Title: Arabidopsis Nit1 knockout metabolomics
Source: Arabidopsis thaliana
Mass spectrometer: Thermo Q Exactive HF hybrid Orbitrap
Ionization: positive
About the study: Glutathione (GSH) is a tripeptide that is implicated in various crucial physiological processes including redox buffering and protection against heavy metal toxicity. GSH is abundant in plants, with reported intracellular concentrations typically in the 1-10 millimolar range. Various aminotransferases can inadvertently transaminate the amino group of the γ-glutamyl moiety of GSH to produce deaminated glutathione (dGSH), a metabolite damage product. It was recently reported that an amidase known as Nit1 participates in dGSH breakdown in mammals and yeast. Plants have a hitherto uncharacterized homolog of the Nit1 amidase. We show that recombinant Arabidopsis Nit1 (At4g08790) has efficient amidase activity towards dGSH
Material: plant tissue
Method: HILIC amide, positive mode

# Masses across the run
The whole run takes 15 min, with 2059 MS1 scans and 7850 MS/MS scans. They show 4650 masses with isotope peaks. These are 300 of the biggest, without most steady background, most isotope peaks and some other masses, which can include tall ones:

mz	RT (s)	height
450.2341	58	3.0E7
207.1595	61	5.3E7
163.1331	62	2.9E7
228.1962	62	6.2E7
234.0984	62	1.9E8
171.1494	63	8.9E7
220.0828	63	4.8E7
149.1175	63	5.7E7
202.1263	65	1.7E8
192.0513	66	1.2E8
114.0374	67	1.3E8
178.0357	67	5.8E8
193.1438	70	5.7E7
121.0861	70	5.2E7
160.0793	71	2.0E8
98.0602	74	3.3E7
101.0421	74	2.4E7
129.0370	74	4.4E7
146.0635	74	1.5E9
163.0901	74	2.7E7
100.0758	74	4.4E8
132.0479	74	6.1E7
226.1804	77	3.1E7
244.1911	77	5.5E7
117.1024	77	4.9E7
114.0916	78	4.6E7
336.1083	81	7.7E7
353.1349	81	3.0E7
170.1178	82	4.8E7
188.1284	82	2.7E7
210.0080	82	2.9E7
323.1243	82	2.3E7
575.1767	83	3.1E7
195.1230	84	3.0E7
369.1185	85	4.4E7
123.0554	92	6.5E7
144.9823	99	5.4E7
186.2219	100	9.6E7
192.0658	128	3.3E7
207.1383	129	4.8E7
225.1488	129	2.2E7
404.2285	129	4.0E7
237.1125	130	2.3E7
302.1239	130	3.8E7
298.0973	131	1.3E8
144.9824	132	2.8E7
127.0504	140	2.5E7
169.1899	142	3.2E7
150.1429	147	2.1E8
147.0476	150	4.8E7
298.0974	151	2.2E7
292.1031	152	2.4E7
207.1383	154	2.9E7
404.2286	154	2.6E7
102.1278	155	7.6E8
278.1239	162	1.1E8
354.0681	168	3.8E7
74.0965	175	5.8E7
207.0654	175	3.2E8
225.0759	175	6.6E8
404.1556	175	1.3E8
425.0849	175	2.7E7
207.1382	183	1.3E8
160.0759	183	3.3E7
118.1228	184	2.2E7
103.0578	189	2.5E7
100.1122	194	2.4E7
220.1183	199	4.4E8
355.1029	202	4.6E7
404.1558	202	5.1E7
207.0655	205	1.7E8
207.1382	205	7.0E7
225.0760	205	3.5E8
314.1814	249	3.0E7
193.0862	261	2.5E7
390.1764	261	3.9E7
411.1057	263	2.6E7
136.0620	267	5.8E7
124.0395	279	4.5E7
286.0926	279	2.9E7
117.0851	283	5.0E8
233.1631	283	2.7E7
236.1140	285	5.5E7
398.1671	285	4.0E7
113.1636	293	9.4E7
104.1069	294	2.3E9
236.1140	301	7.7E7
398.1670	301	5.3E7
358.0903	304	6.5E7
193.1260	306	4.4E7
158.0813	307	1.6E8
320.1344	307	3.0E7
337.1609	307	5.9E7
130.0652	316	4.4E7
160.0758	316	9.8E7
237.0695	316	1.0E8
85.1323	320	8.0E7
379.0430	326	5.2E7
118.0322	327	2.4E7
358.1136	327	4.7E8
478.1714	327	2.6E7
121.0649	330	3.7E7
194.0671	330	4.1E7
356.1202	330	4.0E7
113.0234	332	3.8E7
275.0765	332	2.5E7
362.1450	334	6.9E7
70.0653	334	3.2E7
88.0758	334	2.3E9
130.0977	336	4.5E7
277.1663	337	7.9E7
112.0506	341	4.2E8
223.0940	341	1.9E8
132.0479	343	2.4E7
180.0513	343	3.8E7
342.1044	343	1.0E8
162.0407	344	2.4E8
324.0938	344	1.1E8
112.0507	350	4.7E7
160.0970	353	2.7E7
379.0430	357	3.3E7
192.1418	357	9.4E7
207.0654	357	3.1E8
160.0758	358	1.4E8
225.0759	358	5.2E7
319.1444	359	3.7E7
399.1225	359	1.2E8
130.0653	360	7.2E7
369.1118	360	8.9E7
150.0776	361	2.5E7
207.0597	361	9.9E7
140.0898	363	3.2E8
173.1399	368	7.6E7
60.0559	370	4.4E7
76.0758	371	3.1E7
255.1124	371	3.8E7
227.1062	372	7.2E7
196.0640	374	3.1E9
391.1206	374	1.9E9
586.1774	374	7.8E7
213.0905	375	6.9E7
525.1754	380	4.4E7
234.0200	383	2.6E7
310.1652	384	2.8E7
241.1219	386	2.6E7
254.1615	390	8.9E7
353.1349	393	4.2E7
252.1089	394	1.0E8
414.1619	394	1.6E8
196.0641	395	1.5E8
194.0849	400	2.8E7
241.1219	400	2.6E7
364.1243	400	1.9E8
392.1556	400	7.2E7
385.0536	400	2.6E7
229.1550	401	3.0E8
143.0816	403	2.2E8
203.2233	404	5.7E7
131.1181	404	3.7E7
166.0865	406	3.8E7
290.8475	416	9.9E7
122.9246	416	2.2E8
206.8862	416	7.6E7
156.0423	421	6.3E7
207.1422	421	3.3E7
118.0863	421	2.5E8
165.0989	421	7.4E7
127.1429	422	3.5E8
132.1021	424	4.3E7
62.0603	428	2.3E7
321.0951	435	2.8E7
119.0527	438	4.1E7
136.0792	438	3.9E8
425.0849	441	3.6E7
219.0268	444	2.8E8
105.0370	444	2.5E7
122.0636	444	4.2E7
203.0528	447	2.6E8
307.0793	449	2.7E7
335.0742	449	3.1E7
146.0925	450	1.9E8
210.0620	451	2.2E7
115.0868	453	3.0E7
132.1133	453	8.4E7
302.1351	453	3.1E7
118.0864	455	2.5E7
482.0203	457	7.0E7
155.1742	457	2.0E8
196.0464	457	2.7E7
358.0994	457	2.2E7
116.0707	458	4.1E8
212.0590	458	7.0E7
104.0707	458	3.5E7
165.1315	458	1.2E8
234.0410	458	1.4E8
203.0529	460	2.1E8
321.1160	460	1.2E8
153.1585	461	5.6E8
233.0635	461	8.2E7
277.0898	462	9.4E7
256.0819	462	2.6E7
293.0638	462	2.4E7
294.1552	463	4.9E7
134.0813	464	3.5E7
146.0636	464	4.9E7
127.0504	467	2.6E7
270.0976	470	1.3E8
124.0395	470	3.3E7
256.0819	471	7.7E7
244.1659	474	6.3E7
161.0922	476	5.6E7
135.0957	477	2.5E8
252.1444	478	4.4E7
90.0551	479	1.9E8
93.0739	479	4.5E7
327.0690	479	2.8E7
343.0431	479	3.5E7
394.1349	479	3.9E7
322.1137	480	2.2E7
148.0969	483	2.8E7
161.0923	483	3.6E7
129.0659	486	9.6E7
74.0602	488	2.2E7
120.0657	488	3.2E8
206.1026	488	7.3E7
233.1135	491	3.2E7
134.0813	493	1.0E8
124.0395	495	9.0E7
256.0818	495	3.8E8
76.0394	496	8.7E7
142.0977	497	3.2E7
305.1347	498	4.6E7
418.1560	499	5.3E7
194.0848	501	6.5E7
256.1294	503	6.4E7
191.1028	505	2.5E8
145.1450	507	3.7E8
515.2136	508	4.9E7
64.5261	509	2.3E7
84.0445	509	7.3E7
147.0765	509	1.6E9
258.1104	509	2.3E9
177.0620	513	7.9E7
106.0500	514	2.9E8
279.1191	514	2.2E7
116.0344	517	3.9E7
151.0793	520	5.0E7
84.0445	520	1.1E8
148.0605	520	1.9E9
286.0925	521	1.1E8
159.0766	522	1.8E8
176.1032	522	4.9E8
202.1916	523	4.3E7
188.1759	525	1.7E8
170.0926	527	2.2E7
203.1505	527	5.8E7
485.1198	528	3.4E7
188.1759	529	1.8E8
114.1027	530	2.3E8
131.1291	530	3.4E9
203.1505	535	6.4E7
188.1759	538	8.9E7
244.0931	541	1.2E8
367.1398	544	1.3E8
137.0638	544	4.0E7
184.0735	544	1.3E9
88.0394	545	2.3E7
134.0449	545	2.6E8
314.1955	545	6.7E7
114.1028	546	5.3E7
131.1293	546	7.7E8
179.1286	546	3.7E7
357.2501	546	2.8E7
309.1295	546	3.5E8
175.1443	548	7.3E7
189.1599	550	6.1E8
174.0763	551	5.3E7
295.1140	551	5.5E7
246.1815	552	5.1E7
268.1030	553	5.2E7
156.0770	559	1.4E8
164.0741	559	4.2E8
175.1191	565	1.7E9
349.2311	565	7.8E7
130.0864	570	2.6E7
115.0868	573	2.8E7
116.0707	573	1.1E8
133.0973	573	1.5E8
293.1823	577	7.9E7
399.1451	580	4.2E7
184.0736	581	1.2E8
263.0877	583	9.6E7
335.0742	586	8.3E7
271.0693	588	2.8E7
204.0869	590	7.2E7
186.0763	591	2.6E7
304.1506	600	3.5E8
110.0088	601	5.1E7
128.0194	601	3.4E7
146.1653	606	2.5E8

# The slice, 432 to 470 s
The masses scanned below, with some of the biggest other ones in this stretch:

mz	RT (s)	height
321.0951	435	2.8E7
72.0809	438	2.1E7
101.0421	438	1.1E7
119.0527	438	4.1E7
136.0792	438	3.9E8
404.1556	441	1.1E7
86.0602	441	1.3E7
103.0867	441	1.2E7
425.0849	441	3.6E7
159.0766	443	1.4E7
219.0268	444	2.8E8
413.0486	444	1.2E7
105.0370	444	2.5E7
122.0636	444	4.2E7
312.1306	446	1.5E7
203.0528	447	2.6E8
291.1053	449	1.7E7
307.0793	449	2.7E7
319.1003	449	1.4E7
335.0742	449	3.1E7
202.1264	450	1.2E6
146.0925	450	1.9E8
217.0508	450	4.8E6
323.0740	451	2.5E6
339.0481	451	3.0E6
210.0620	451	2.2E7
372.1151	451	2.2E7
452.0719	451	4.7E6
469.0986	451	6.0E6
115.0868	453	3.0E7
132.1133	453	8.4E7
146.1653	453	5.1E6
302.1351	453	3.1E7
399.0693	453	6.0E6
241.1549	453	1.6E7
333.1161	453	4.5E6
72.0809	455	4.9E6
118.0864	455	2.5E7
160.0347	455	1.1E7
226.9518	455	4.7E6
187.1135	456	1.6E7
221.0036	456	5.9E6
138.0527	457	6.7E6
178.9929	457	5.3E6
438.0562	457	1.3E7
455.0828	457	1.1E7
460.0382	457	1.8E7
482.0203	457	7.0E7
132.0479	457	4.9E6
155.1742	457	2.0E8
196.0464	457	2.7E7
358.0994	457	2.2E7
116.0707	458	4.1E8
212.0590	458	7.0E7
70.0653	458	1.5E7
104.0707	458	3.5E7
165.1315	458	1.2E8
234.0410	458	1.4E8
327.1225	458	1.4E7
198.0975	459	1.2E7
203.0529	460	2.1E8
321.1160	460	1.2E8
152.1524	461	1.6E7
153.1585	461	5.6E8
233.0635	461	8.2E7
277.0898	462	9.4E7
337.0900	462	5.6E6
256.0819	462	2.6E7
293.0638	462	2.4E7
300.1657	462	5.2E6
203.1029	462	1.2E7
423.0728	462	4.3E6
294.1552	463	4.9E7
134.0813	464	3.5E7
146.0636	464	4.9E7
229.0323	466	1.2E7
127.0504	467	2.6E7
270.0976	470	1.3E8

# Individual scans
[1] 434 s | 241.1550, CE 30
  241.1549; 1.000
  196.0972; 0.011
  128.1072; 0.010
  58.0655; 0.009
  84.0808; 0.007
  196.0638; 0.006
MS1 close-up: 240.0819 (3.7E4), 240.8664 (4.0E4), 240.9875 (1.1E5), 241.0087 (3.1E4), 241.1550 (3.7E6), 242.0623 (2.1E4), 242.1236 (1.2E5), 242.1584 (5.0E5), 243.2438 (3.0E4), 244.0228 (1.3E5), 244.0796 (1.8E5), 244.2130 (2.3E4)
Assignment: Peaks explained: 196.0972 C10H14NO3+, 128.1072 C7H14NO+, 84.0808 C5H10N+, 58.0655 C3H8N+. Composition C12H21N2O3+; not identified further.

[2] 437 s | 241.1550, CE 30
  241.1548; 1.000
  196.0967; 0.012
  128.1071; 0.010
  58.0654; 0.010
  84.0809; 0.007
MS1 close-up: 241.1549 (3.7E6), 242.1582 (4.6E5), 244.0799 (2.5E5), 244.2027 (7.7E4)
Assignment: Assigned ions: 196.0967 C10H14NO3+, 128.1071 C7H14NO+, 58.0654 C3H8N+. Composition C12H21N2O3+; not identified further.

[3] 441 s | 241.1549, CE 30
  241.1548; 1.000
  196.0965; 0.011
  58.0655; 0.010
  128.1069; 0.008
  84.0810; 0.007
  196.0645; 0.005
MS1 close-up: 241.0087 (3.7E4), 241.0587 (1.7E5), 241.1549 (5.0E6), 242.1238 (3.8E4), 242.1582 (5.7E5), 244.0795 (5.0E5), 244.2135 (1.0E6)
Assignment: Peaks explained: 196.0965 C10H14NO3+, 128.1069 C7H14NO+, 58.0655 C3H8N+. Composition C12H21N2O3+; not identified further.

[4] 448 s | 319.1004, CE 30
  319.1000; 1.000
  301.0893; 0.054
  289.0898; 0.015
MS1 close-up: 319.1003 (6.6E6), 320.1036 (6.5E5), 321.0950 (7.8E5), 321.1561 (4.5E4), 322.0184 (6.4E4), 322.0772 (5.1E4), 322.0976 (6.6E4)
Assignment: Ion formula probably C11H20NaO9+.

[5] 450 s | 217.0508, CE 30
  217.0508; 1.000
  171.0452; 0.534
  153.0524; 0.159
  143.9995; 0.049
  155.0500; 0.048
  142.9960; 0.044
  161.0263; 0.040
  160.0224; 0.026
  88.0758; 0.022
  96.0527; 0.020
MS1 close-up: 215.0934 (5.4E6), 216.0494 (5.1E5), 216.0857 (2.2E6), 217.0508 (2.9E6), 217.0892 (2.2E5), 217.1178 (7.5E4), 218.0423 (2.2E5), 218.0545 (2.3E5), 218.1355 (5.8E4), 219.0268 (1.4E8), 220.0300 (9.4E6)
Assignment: Ion formula probably C7H14NaO4S+.

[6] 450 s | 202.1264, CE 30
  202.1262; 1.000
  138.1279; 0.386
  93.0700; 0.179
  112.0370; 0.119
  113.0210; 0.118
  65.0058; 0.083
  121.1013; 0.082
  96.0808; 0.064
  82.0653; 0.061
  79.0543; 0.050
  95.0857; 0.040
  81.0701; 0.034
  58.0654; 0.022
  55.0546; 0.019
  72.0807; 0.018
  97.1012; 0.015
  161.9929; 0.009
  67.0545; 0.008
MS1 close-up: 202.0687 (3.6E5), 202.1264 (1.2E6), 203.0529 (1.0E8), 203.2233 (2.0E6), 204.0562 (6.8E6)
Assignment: [M+H]+ of C10H19NOS, probably 9-methanesulfinylnonanenitrile, C[S+]([O-])CCCCCCCCC#N. Likely class: Sulfoxides.
Candidates for C10H19NOS [M+H]+, with the chance of each:
9-methanesulfinylnonanenitrile, C[S+]([O-])CCCCCCCCC#N (76%)
something else (24%)

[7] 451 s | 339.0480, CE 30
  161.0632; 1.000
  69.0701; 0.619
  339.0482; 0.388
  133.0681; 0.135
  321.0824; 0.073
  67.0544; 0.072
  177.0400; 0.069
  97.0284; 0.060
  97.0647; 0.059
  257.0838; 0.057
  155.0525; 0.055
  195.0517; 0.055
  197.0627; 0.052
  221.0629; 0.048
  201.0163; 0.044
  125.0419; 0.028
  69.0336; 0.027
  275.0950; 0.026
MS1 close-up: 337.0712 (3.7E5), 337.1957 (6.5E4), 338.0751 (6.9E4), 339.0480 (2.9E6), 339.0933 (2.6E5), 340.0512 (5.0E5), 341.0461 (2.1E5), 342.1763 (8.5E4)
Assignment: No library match. No formula scored well. By mass alone: 97.0647 C6H9O+, 97.0284 C5H5O2+, 69.0701 C5H9+, 67.0544 C5H7+.

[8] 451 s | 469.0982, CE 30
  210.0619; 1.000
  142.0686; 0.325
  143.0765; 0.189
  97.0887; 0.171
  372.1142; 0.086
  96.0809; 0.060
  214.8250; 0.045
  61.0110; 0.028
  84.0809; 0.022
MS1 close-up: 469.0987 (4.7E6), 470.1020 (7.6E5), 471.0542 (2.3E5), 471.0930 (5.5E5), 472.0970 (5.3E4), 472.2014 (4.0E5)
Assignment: [M+NH4]+ of C13H25NO10S3, probably (Methylsulfinyl)pentyl glucosinolate, C[S+]([O-])CCCCCC(=NOS(=O)(=O)O)SC1OC(CO)C(O)C(O)C1O. Likely class: Organooxygen compounds.
Candidates for C13H25NO10S3 [M+NH4]+, with the chance of each:
(Methylsulfinyl)pentyl glucosinolate, C[S+]([O-])CCCCCC(=NOS(=O)(=O)O)SC1OC(CO)C(O)C(O)C1O (79%)
something else (21%)

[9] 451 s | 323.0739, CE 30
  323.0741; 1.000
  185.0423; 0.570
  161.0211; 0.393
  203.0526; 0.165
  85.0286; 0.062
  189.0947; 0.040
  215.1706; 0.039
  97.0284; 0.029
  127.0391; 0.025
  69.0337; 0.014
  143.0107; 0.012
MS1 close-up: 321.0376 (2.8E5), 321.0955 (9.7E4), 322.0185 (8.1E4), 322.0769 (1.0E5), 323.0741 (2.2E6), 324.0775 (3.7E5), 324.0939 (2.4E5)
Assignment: [M+Na]+ of C13H16O8; a weak lead is Benzoic acid + 1O, O-Hex, O=C(O)c1ccccc1OC1OC(CO)C(O)C(O)C1O or something close to it. Likely class: Organooxygen compounds.
Candidates for C13H16O8 [M+Na]+, with the chance of each:
Benzoic acid + 1O, O-Hex, O=C(O)c1ccccc1OC1OC(CO)C(O)C(O)C1O (13%)
glucosyl salicylate, O=C(OC1OC(CO)C(O)C(O)C1O)c1ccccc1O (6%)
something else (81%)

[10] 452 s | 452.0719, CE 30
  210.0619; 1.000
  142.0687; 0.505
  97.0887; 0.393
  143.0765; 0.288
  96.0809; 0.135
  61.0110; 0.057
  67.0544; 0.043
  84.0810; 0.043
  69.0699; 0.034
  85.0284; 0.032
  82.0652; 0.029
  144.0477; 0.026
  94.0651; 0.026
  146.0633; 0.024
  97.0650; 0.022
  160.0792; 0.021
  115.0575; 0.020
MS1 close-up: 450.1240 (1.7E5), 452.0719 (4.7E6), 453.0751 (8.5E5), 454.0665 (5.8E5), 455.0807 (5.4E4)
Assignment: Comes out with scan 8, and the two masses fit one molecule, C13H25NO10S3, as [M+NH4]+ there and [M+H]+ here. [M+H]+ of C13H25NO10S3, probably (Methylsulfinyl)pentyl glucosinolate, C[S+]([O-])CCCCCC(=NOS(=O)(=O)O)SC1OC(CO)C(O)C(O)C1O. Likely class: Organooxygen compounds.
Candidates for C13H25NO10S3 [M+H]+, with the chance of each:
(Methylsulfinyl)pentyl glucosinolate, C[S+]([O-])CCCCCC(=NOS(=O)(=O)O)SC1OC(CO)C(O)C(O)C1O (87%)
something else (13%)

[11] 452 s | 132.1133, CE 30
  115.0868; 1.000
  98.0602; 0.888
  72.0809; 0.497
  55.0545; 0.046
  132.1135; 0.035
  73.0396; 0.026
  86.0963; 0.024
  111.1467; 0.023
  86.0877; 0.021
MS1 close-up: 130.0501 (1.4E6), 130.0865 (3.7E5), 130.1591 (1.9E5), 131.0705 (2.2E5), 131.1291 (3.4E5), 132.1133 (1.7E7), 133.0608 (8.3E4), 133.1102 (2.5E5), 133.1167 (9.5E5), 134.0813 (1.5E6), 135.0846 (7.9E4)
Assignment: Assigned ions: 115.0868 C5H11N2O+, 72.0809 C4H10N+. [M+H]+ of C5H13N3O; best candidate, uncertain: N-carbamoylputrescine, NCCCCNC(N)=O. Likely class: Carboximidic acids and derivatives.
Candidates for C5H13N3O [M+H]+, with the chance of each:
N-carbamoylputrescine, NCCCCNC(N)=O (69%)
something else (31%)

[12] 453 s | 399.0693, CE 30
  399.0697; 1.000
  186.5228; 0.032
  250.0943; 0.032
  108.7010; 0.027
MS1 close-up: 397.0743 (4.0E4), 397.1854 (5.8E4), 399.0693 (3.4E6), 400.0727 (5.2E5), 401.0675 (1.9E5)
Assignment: Composition C15H20KO10+; not identified further. This ion alone may not settle the call.

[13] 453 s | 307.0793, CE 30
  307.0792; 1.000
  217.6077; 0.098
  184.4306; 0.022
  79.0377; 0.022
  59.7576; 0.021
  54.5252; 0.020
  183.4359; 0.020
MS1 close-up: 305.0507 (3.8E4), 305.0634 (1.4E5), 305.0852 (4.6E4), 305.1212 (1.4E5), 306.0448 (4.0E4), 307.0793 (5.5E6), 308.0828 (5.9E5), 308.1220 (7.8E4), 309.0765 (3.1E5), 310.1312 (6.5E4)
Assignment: Ion formula probably C10H20KO8+. This ion alone may not settle the call.

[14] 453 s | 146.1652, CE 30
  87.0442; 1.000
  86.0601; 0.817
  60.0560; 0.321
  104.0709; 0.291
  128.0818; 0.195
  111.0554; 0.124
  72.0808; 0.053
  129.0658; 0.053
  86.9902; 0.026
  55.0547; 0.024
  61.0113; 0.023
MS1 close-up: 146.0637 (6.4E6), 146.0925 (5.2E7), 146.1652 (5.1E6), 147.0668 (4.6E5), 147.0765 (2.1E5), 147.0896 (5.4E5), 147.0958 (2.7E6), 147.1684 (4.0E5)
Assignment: Composition C7H20N3+; not identified further. Much of the strong signal is not assigned to this ion. The spectrum may be mixed.

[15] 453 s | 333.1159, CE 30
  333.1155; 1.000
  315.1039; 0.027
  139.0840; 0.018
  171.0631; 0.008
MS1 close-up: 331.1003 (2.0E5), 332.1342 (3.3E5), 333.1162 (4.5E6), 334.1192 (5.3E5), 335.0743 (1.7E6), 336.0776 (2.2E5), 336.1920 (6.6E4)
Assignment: Composition C12H22NaO9+; not identified further.

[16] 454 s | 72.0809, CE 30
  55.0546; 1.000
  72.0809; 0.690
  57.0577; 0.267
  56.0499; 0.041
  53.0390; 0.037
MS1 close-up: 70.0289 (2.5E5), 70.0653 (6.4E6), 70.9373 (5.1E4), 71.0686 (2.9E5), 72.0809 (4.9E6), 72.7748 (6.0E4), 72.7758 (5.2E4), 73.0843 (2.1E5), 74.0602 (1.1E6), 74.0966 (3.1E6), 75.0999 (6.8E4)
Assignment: Composition C4H10N+; not identified further. May be an in-source fragment.

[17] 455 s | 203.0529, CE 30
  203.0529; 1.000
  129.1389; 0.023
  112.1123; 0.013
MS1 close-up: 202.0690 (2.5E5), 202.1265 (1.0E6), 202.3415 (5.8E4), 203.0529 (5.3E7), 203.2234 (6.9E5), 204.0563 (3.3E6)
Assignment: Ion formula probably C6H12NaO6+. This scan alone may not settle the call.

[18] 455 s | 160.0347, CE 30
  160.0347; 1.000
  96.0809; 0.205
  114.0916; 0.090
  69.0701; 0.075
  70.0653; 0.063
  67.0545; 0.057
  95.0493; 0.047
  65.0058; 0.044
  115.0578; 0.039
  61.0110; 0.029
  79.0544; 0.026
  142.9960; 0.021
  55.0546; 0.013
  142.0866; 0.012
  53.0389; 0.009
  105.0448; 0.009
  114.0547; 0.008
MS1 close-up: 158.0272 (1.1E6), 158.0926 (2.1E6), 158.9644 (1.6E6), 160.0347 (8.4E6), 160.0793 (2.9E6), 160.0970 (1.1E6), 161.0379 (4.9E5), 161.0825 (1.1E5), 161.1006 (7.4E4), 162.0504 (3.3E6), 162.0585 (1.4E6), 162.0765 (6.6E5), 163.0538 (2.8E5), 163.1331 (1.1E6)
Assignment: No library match. No formula scored well.

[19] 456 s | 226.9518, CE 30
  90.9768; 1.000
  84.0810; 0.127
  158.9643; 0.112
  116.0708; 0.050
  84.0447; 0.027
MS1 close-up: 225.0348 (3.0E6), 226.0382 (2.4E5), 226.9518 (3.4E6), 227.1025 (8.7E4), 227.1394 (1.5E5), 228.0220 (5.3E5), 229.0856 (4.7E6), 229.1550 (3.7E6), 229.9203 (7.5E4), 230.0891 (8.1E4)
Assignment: Reads as salt cluster ion.

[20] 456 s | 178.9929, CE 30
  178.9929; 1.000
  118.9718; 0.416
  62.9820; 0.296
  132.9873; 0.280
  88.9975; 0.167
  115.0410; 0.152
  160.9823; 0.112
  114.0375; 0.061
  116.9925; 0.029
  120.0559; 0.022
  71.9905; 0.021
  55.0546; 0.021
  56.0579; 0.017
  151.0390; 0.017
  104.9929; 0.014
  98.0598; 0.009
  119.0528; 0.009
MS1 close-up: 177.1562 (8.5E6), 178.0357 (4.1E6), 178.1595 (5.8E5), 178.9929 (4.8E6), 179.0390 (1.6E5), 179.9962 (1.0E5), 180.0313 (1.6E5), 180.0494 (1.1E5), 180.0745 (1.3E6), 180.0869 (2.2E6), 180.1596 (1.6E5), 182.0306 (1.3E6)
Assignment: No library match. No formula scored well. Precursor loses H2O to 160.9823, CH2O2 to 132.9873, C2H4O2 to 118.9718.

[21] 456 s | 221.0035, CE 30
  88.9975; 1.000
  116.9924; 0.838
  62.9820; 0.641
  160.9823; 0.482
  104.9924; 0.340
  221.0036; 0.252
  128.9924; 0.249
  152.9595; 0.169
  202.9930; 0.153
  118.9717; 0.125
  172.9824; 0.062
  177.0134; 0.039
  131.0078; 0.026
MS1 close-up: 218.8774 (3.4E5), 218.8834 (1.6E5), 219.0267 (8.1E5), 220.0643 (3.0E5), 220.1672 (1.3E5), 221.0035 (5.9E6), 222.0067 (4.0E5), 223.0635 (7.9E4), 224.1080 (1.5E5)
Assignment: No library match. No formula scored well. Precursor loses H2O to 202.9930, C2H4O2 to 160.9823.

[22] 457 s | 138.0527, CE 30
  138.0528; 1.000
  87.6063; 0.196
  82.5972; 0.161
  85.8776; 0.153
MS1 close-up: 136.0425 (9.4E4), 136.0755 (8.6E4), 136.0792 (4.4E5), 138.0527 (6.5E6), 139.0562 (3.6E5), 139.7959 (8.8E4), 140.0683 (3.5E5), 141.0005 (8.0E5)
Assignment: Composition C5H9NNaO2+; not identified further. This ion alone may not settle the call.

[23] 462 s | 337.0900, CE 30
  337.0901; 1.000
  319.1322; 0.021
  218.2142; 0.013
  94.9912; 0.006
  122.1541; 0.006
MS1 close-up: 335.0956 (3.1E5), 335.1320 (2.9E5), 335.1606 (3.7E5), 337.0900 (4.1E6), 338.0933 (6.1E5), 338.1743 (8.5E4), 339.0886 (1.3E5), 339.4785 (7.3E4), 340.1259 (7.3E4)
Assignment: Composition C11H22KO9+; not identified further. This ion alone may not settle the call.

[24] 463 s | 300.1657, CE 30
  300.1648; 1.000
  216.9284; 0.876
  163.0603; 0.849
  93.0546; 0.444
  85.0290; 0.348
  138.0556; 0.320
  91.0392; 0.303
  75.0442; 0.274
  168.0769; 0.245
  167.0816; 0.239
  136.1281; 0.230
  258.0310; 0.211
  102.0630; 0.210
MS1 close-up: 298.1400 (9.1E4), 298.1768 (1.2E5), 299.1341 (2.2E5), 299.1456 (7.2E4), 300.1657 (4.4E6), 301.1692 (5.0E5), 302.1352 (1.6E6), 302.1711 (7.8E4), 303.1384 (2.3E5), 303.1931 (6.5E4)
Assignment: Ion formula probably C11H26NO8+. This scan alone may not settle the call.

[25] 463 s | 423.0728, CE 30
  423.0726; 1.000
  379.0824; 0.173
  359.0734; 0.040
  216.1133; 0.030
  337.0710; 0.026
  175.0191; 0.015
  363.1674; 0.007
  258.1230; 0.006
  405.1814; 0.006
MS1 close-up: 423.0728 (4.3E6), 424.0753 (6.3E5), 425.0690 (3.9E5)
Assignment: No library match. Candidate ion formulas, none certain: C17H20NaO9S+, score 0.51. If right, neutral C17H20O9S, [M+Na]+. Under C17H20NaO9S+: fragments: 379.0824 C16H20NaO7S+, 359.0734 C16H16NaO8+, 337.0710 C14H18NaO6S+, 175.0191 C8H8NaOS+. Precursor loses CO2 to 379.0824.

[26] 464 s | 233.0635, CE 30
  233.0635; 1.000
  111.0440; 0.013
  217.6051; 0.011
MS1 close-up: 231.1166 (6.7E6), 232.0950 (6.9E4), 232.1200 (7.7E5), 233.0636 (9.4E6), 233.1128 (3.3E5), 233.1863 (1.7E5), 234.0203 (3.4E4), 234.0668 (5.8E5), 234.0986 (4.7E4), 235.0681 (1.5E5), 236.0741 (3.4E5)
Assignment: Ion C7H14NaO7+, likely [M+Na]+ of C7H14O7; structure open. This ion alone may not settle the call.

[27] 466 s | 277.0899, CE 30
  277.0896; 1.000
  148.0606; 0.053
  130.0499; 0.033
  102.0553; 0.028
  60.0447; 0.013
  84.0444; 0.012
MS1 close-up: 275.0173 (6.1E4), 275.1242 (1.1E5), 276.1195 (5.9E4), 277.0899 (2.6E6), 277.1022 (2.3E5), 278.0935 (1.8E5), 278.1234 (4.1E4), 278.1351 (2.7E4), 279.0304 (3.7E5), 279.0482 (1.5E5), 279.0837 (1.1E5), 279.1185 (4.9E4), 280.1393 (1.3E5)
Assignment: Composition C9H18NaO8+; not identified further. This ion alone may not settle the call.

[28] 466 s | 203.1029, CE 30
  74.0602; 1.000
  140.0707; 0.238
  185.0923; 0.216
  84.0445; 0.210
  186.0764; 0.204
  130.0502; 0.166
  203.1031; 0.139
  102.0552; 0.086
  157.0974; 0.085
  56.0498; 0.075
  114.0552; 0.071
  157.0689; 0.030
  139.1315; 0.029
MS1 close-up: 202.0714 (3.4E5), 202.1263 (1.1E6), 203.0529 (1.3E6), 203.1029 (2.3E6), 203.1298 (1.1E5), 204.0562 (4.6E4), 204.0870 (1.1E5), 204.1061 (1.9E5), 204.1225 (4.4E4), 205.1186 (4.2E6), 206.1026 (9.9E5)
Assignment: Fragments: 140.0707 C7H10NO2+, 84.0445 C4H6NO+, 74.0602 C3H8NO+. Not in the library, but it fragments like Glutamylglycine (NC(CCC(=O)NCC(=O)O)C(=O)O) offset by -1.9793 = +CH2 -O. Formula C8H14N2O4, [M+H]+. The link is tentative.

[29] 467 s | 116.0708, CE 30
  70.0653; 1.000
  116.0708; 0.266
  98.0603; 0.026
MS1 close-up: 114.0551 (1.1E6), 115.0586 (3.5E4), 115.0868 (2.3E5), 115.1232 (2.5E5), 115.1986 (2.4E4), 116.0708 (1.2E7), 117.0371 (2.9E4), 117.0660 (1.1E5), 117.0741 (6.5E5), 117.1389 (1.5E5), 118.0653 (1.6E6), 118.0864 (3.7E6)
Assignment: Composition C5H10NO2+; not identified further. Likely class: Carboxylic acids and derivatives. May be an in-source fragment.

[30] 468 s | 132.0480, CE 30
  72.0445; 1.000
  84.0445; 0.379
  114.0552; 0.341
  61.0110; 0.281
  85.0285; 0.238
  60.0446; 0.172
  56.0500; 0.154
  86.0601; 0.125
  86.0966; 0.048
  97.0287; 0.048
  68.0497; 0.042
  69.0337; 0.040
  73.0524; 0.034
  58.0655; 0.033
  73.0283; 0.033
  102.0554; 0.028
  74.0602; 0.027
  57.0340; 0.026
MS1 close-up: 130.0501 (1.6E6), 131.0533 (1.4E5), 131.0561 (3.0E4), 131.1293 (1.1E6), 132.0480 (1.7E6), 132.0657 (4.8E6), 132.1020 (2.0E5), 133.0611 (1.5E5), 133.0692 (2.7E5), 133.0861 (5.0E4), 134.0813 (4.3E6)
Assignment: Fragment formulas: 84.0445 C4H6NO+, 72.0445 C3H6NO+, 61.0110 C2H5S+. Composition C5H10NOS+; not identified further.
Candidates, with the chance of each:
N-(methylsulfanylmethyl)prop-2-enamide, C=CC(=O)NCSC as [M+H]+ (18%)
Methionine, CSCCC(N)C(=O)O as [M+H-H2O]+ (17%)
something else (65%)

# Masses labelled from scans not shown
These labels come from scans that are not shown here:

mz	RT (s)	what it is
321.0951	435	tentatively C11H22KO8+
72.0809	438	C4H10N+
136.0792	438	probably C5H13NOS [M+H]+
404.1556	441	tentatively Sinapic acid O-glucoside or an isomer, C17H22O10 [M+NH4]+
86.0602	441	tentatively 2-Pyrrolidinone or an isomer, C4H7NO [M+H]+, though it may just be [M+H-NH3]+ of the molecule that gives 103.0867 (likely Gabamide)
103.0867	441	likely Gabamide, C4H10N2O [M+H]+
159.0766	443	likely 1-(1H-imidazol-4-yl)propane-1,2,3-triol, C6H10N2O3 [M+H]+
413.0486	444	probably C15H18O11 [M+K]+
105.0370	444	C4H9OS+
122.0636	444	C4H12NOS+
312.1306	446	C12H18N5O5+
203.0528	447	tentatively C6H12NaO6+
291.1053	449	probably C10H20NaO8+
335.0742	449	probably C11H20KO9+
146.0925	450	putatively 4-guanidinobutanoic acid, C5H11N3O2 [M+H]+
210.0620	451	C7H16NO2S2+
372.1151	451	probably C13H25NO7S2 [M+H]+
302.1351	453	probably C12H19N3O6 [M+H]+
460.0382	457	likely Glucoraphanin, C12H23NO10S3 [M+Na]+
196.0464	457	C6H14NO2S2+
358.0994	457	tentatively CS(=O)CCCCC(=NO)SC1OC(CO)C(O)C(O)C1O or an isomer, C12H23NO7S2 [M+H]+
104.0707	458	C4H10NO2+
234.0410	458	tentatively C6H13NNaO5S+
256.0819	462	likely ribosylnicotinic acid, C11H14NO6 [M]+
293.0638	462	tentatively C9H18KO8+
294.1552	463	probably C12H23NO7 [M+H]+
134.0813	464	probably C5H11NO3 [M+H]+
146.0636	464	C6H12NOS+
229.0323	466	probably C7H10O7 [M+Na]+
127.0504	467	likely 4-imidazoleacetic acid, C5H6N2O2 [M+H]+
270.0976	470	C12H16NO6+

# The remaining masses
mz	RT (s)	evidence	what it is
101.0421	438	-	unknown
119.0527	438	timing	probably [M+H-NH3]+ of the molecule that gives 136.0792 (C5H13NOS)
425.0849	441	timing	probably [M+K]+ of the molecule that gives 404.1556 (tentatively Sinapic acid O-glucoside or an isomer)
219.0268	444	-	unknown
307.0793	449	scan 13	tentatively C10H20KO8+
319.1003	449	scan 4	tentatively C11H20NaO9+
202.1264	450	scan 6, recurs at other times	likely 9-methanesulfinylnonanenitrile, C10H19NOS [M+H]+ (perhaps background, or a peak's tail)
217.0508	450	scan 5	tentatively C7H14NaO4S+
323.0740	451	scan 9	tentatively Benzoic acid + 1O, O-Hex or an isomer, C13H16O8 [M+Na]+
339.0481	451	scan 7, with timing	probably [M+K]+ of the molecule that gives 323.0740 (tentatively Benzoic acid + 1O, O-Hex or an isomer)
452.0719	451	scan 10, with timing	probably [M+H]+ of the molecule that gives 469.0986 (likely (Methylsulfinyl)pentyl glucosinolate)
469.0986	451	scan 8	likely (Methylsulfinyl)pentyl glucosinolate, C13H25NO10S3 [M+NH4]+
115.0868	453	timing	probably [M+H-NH3]+ of the molecule that gives 132.1133 (tentatively N-carbamoylputrescine)
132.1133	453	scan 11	tentatively N-carbamoylputrescine, C5H13N3O [M+H]+
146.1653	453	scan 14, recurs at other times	probably C7H20N3+ (the spectrum may be mixed) (perhaps background, or a peak's tail)
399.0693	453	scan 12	probably C15H20KO10+
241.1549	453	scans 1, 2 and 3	C12H21N2O3+
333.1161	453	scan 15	probably C12H22NaO9+
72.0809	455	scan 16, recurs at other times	C4H10N+ (perhaps background, or a peak's tail)
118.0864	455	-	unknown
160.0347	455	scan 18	unknown
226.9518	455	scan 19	probably a salt cluster ion
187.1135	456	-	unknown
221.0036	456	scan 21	unknown
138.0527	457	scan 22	probably C5H9NNaO2+
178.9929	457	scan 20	unknown
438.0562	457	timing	probably [M+H]+ of the molecule that gives 460.0382 (likely Glucoraphanin)
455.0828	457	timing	probably [M+NH4]+ of the molecule that gives 460.0382 (likely Glucoraphanin)
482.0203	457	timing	probably [M+2Na-H]+ of the molecule that gives 460.0382 (likely Glucoraphanin)
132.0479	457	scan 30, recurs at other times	C5H10NOS+ (perhaps background, or a peak's tail)
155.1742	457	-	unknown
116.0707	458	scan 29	C5H10NO2+
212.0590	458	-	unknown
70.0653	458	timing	probably an in-source fragment of the molecule that gives 116.0707 (C5H10NO2+)
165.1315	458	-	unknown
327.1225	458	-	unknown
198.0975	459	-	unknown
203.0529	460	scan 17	tentatively C6H12NaO6+
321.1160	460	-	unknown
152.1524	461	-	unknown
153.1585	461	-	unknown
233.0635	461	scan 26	probably C7H14O7 [M+Na]+
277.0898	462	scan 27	probably C9H18NaO8+
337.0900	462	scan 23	probably C11H22KO9+
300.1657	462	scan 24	tentatively C11H26NO8+
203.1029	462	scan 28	probably C8H14N2O4 [M+H]+
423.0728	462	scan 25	unknown

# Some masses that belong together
- At 438 s, 2 masses probably come from one molecule, C5H13NOS: 136.0792 [M+H]+ and 119.0527 [M+H-NH3]+.
- At 441 s, 2 masses probably come from one molecule, tentatively Sinapic acid O-glucoside or an isomer (C17H22O10): 404.1556 [M+NH4]+ and 425.0849 [M+K]+.
- At 451 s, 2 masses probably come from one molecule, tentatively Benzoic acid + 1O, O-Hex or an isomer (C13H16O8): 323.0740 [M+Na]+ and 339.0481 [M+K]+.
- At 451 s, 2 masses probably come from one molecule, likely (Methylsulfinyl)pentyl glucosinolate (C13H25NO10S3): 469.0986 [M+NH4]+ and 452.0719 [M+H]+.
- At 453 s, 2 masses probably come from one molecule, tentatively N-carbamoylputrescine (C5H13N3O): 132.1133 [M+H]+ and 115.0868 [M+H-NH3]+.
- At 457 s, 4 masses probably come from one molecule, likely Glucoraphanin (C12H23NO10S3): 460.0382 [M+Na]+, 438.0562 [M+H]+, 455.0828 [M+NH4]+ and 482.0203 [M+2Na-H]+.